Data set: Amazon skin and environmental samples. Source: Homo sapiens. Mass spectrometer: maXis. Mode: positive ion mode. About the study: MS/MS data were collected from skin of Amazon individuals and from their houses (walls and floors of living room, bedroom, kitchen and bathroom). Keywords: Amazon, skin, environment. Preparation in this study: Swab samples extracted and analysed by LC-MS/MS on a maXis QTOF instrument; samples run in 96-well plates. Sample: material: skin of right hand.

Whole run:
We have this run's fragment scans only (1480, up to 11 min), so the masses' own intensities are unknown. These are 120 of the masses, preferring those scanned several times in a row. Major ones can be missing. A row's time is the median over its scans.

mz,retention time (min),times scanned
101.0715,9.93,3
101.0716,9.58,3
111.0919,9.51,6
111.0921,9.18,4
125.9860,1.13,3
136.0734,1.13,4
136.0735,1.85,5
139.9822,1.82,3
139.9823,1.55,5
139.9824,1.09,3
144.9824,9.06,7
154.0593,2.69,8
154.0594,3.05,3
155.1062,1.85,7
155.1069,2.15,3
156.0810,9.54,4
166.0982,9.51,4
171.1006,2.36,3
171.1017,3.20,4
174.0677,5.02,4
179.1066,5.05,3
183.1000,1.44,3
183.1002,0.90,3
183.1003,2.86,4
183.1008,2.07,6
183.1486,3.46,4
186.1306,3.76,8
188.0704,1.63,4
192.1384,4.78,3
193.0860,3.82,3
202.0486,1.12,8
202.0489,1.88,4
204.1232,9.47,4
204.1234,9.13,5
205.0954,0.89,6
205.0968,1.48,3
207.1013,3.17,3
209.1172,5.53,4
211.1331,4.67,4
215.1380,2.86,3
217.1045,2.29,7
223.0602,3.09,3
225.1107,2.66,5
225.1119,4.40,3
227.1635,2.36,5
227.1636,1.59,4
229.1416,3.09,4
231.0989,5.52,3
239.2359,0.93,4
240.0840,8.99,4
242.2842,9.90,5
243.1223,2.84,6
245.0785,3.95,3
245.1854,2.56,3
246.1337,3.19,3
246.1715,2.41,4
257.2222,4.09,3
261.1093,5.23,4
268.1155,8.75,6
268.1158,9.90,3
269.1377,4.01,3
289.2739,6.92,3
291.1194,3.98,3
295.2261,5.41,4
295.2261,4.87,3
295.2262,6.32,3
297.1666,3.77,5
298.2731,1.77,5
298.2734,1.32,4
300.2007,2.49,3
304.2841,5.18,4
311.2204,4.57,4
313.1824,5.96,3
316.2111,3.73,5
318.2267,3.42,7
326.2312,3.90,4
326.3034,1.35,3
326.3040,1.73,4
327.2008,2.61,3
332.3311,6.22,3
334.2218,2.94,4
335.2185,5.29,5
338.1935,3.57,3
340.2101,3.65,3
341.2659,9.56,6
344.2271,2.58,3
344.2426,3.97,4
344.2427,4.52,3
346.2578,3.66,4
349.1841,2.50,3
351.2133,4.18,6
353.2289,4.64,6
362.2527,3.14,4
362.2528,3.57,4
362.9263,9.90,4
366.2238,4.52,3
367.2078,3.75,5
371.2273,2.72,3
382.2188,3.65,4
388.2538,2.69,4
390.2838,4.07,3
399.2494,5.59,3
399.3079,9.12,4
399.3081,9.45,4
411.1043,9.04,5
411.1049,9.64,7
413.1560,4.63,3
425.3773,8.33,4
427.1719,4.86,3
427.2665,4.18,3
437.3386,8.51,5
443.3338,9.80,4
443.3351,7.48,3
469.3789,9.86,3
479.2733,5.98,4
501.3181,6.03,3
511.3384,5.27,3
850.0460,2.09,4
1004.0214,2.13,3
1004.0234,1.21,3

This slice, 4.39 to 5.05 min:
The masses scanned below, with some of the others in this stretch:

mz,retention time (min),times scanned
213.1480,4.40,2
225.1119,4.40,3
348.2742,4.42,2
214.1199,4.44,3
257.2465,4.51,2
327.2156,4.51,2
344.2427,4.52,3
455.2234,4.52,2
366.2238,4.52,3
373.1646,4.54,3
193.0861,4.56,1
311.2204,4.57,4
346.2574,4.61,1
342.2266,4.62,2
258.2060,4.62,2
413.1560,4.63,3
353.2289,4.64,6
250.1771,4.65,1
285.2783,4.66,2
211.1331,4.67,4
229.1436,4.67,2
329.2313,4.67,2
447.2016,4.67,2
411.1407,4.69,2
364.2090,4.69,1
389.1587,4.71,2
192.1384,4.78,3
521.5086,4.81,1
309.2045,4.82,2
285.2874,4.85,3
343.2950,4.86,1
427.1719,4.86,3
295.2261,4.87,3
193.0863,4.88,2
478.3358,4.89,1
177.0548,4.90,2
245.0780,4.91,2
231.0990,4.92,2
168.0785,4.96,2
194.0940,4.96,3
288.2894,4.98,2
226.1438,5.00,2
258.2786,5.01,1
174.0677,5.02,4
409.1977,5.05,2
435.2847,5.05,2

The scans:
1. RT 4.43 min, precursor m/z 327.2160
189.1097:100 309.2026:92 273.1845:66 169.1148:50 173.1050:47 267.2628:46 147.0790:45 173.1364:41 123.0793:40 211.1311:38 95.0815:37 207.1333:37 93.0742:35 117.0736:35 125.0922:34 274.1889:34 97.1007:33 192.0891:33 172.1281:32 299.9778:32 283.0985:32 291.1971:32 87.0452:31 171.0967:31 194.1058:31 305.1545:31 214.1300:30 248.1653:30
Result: Best ion formula, uncertain: C18H31O5+. A better scan would help confirm this. Much of the strong signal is not assigned to this ion.

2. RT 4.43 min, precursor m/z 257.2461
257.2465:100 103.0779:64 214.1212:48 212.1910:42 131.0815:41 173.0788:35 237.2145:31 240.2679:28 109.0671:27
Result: Best ion formula, uncertain: C16H33O2+. A better scan would help confirm this. Much of the strong signal is not assigned to this ion.

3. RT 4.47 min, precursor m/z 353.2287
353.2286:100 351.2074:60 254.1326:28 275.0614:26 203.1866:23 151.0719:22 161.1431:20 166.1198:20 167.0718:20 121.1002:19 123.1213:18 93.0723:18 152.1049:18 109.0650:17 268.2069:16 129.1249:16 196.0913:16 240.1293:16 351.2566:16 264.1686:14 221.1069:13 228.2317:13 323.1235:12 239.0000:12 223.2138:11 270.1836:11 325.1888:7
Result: Best ion formula, uncertain: C18H34NaO5+. Another ion of the same compound would help confirm this. Much of the strong signal is not assigned to this ion.

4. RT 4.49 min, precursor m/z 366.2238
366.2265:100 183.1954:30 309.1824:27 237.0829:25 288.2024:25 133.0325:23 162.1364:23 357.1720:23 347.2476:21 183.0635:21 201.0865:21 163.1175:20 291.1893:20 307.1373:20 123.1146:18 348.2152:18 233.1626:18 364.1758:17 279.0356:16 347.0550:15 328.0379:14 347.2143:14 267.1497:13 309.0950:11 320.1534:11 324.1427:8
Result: Best ion formula, uncertain: C18H33NNaO5+. Another ion of the same compound would help confirm this. Much of the strong signal is not assigned to this ion.

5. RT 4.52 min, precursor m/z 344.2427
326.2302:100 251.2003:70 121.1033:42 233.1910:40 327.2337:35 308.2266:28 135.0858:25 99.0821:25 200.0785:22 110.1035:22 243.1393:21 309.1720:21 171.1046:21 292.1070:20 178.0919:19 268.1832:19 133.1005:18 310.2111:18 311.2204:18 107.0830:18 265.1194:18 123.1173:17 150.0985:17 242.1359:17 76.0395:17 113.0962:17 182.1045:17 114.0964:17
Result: Best ion formula, uncertain: C18H34NO5+. Much of the strong signal is not assigned to this ion.

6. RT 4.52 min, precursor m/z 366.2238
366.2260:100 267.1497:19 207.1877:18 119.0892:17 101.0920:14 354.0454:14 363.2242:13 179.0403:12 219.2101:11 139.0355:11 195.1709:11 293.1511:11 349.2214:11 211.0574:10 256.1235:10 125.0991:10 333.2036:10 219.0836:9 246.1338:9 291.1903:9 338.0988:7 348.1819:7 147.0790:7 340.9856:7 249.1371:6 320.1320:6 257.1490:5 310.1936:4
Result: Best ion formula, uncertain: C18H33NNaO5+. Another ion of the same compound would help confirm this.

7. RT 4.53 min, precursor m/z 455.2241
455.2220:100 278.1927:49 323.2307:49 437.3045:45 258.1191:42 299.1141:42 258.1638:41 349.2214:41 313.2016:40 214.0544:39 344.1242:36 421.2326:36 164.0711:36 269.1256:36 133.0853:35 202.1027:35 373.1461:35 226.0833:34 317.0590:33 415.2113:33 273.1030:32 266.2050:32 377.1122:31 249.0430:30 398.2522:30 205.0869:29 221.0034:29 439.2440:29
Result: Best ion formula, uncertain: C21H36NaO9+. Another ion of the same compound would help confirm this. Much of the strong signal is not assigned to this ion.

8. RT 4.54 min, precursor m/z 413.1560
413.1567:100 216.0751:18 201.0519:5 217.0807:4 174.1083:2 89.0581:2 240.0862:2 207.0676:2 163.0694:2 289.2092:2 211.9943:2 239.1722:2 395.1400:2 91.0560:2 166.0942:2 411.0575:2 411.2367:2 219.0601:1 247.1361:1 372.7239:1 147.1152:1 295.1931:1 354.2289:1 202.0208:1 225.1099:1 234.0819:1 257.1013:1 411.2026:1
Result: Ion C21H26NaO7+, likely [M+Na]+ of C21H26O7; structure open.
Peak assignments:
  m/z 413.1567 precursor
  m/z 257.1013 C12H17O6+
  m/z 225.1099 C10H18NaO4+
  m/z 216.0751 C11H13NaO3+•
  m/z 201.0519 C10H10NaO3+

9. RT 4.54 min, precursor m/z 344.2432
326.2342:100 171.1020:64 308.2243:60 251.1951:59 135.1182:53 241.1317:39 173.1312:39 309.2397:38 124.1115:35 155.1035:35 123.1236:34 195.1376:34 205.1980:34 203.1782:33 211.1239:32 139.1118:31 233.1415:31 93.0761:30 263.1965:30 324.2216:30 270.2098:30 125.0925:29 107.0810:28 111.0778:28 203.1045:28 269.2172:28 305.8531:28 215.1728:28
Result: Composition C18H34NO5+; not identified further.

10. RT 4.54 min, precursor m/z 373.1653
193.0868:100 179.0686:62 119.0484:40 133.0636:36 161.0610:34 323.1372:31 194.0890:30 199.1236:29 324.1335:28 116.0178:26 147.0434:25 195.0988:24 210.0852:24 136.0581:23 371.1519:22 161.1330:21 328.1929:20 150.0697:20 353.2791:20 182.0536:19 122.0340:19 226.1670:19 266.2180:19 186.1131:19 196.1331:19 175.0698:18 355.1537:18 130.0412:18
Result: Ion C21H25O6+, likely [M+H]+ of C21H24O6; structure open. Much of the strong signal is not assigned to this ion.

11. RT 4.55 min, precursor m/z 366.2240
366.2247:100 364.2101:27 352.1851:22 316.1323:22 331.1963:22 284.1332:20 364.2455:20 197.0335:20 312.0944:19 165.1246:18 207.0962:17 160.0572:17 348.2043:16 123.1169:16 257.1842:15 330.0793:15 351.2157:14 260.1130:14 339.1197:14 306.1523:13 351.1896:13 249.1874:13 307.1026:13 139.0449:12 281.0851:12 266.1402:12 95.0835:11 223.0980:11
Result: Best ion formula, uncertain: C18H33NNaO5+. Another ion of the same compound would help confirm this. Much of the strong signal is not assigned to this ion.

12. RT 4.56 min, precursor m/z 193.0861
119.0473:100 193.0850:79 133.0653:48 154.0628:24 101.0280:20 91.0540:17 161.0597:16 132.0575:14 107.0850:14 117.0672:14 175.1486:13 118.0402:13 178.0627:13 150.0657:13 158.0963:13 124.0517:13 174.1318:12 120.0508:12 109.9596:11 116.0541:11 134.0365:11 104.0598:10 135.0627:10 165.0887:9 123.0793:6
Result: Composition C11H13O3+; not identified further.

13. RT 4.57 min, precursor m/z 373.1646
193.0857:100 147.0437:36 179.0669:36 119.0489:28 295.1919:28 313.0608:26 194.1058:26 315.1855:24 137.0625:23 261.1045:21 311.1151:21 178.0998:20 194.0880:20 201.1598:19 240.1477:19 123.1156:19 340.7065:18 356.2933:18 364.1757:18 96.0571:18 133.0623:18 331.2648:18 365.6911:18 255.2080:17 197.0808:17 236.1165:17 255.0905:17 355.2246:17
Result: Ion C21H25O6+, likely [M+H]+ of C21H24O6; structure open. Much of the strong signal is not assigned to this ion.

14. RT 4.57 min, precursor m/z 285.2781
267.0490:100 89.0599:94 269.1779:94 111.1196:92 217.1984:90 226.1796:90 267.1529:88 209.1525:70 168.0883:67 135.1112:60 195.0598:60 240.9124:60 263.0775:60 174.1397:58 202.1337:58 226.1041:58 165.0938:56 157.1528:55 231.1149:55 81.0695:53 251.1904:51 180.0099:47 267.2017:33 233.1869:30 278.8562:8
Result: Low-mass fragments fit 89.0599 C4H9O2+, 81.0695 C6H9+. Often a marker: 89.0599 (polyethylene glycol unit); isomers are possible.

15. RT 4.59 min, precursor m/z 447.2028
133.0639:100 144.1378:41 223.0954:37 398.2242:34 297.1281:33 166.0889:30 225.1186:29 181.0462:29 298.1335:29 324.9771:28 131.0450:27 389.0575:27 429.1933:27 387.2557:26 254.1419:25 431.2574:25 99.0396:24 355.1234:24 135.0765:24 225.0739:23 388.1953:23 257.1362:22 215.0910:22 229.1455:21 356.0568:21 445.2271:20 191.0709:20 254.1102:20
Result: Best ion formula, uncertain: C24H31O8+. A better scan would help confirm this. Much of the strong signal is not assigned to this ion.

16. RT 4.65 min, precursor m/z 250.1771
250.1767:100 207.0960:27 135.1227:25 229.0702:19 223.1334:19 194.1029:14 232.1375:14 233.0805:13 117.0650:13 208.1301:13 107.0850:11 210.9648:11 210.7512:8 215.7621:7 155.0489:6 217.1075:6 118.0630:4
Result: Best ion formula, uncertain: C13H25NNaO2+. Another ion of the same compound would help confirm this.

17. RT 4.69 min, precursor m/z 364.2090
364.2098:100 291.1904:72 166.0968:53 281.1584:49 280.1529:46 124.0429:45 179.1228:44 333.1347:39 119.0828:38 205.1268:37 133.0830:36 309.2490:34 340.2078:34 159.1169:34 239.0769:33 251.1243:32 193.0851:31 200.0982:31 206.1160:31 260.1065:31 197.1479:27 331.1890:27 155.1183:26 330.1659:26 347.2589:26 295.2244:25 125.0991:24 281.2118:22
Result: Best ion formula, uncertain: C18H31NNaO5+. Another ion of the same compound would help confirm this.

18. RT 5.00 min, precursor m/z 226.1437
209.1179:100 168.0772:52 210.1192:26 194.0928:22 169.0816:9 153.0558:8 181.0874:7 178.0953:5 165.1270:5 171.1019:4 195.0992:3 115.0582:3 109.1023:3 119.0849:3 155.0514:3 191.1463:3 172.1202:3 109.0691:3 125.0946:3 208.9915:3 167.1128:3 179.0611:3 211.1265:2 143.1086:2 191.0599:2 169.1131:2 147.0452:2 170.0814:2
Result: Composition C12H20NO3+; not identified further. A better scan would help confirm this.
Peak assignments:
  m/z 209.1179 C12H17O3+ loss of NH3
  m/z 194.0928 C11H14O3+•
  m/z 168.0772 C9H12O3+•
  m/z 165.1270 C11H17O+ loss of CH3NO2

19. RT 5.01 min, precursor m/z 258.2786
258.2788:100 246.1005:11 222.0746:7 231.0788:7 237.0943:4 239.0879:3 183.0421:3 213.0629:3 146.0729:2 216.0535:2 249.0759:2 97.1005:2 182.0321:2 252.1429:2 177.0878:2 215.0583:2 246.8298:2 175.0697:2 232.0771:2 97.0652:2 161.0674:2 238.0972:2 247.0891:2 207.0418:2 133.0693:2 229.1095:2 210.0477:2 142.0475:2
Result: Not annotated.

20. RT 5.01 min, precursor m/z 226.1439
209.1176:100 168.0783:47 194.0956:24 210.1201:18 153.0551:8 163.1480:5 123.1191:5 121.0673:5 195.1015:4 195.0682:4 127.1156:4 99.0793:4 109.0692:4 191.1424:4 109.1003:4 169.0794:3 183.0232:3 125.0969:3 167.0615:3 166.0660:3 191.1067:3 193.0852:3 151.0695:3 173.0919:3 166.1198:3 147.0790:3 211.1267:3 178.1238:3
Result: Ion C12H20NO3+, likely [M+NH4]+ of C12H16O3; structure open.
Ranked candidates:
  0.36 Elemicin, C=CCc1cc(OC)c(OC)c(OC)c1 as [M+NH4]+
  0.15 3,4,5-Trimethoxyamphetamine, COc1cc(CC(C)N)cc(OC)c1OC as [M+H]+
  0.10 gamma-Asarone, C=CCc1cc(OC)c(OC)cc1OC as [M+NH4]+
  0.39 none of these
Peak assignments:
  m/z 209.1176 C12H17O3+ loss of NH3
  m/z 168.0783 C9H12O3+•
  m/z 153.0551 C8H9O3+ loss of C4H11N

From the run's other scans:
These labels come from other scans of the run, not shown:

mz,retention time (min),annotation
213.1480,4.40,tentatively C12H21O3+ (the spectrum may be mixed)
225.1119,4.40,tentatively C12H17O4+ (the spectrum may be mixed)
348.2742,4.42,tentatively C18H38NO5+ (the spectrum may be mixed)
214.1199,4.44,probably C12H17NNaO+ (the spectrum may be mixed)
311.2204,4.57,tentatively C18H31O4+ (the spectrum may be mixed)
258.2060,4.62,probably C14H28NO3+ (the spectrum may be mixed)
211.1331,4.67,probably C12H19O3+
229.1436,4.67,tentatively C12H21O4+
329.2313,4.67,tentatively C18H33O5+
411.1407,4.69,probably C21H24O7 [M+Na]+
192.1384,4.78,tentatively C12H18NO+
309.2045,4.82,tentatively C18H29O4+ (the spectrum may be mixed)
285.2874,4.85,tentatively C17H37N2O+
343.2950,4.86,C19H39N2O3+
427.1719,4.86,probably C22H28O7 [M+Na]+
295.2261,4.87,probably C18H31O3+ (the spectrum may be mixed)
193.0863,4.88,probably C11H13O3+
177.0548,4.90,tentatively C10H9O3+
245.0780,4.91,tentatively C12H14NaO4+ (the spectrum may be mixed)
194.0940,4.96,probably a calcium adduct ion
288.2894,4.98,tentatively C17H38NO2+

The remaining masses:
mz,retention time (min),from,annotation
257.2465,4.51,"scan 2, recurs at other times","tentatively C16H33O2+ (the spectrum may be mixed) (perhaps background, or a peak's tail)"
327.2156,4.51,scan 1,tentatively C18H31O5+ (the spectrum may be mixed)
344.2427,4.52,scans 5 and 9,tentatively C18H34NO5+ (the spectrum may be mixed)
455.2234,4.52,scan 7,tentatively C21H36NaO9+ (the spectrum may be mixed)
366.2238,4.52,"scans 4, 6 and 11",tentatively C18H33NNaO5+ (the spectrum may be mixed)
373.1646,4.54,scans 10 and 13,probably C21H24O6 [M+H]+ (the spectrum may be mixed)
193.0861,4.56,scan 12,probably C11H13O3+
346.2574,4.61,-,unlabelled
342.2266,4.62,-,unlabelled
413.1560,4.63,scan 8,probably C21H26O7 [M+Na]+
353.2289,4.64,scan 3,tentatively C18H34NaO5+ (the spectrum may be mixed)
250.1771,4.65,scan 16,tentatively C13H25NNaO2+
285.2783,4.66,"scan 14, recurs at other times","unlabelled (perhaps background, or a peak's tail)"
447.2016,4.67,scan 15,tentatively C24H31O8+ (the spectrum may be mixed)
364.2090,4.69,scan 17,tentatively C18H31NNaO5+
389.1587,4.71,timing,probably [M+H]+ of the molecule that gives 411.1407 (C21H24O7)
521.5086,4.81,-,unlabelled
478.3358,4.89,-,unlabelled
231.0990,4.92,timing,probably [M+Na]+ of the molecule that gives 226.1438 (C12H16O3)
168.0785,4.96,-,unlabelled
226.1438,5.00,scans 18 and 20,probably C12H16O3 [M+NH4]+
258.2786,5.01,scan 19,unlabelled
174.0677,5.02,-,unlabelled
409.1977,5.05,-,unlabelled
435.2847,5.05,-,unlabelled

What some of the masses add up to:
- At 4.69 min, 2 masses probably come from one molecule, C21H24O7: 411.1407 [M+Na]+ and 389.1587 [M+H]+.
- At 5.00 min, 2 masses probably come from one molecule, C12H16O3: 226.1438 [M+NH4]+ and 231.0990 [M+Na]+.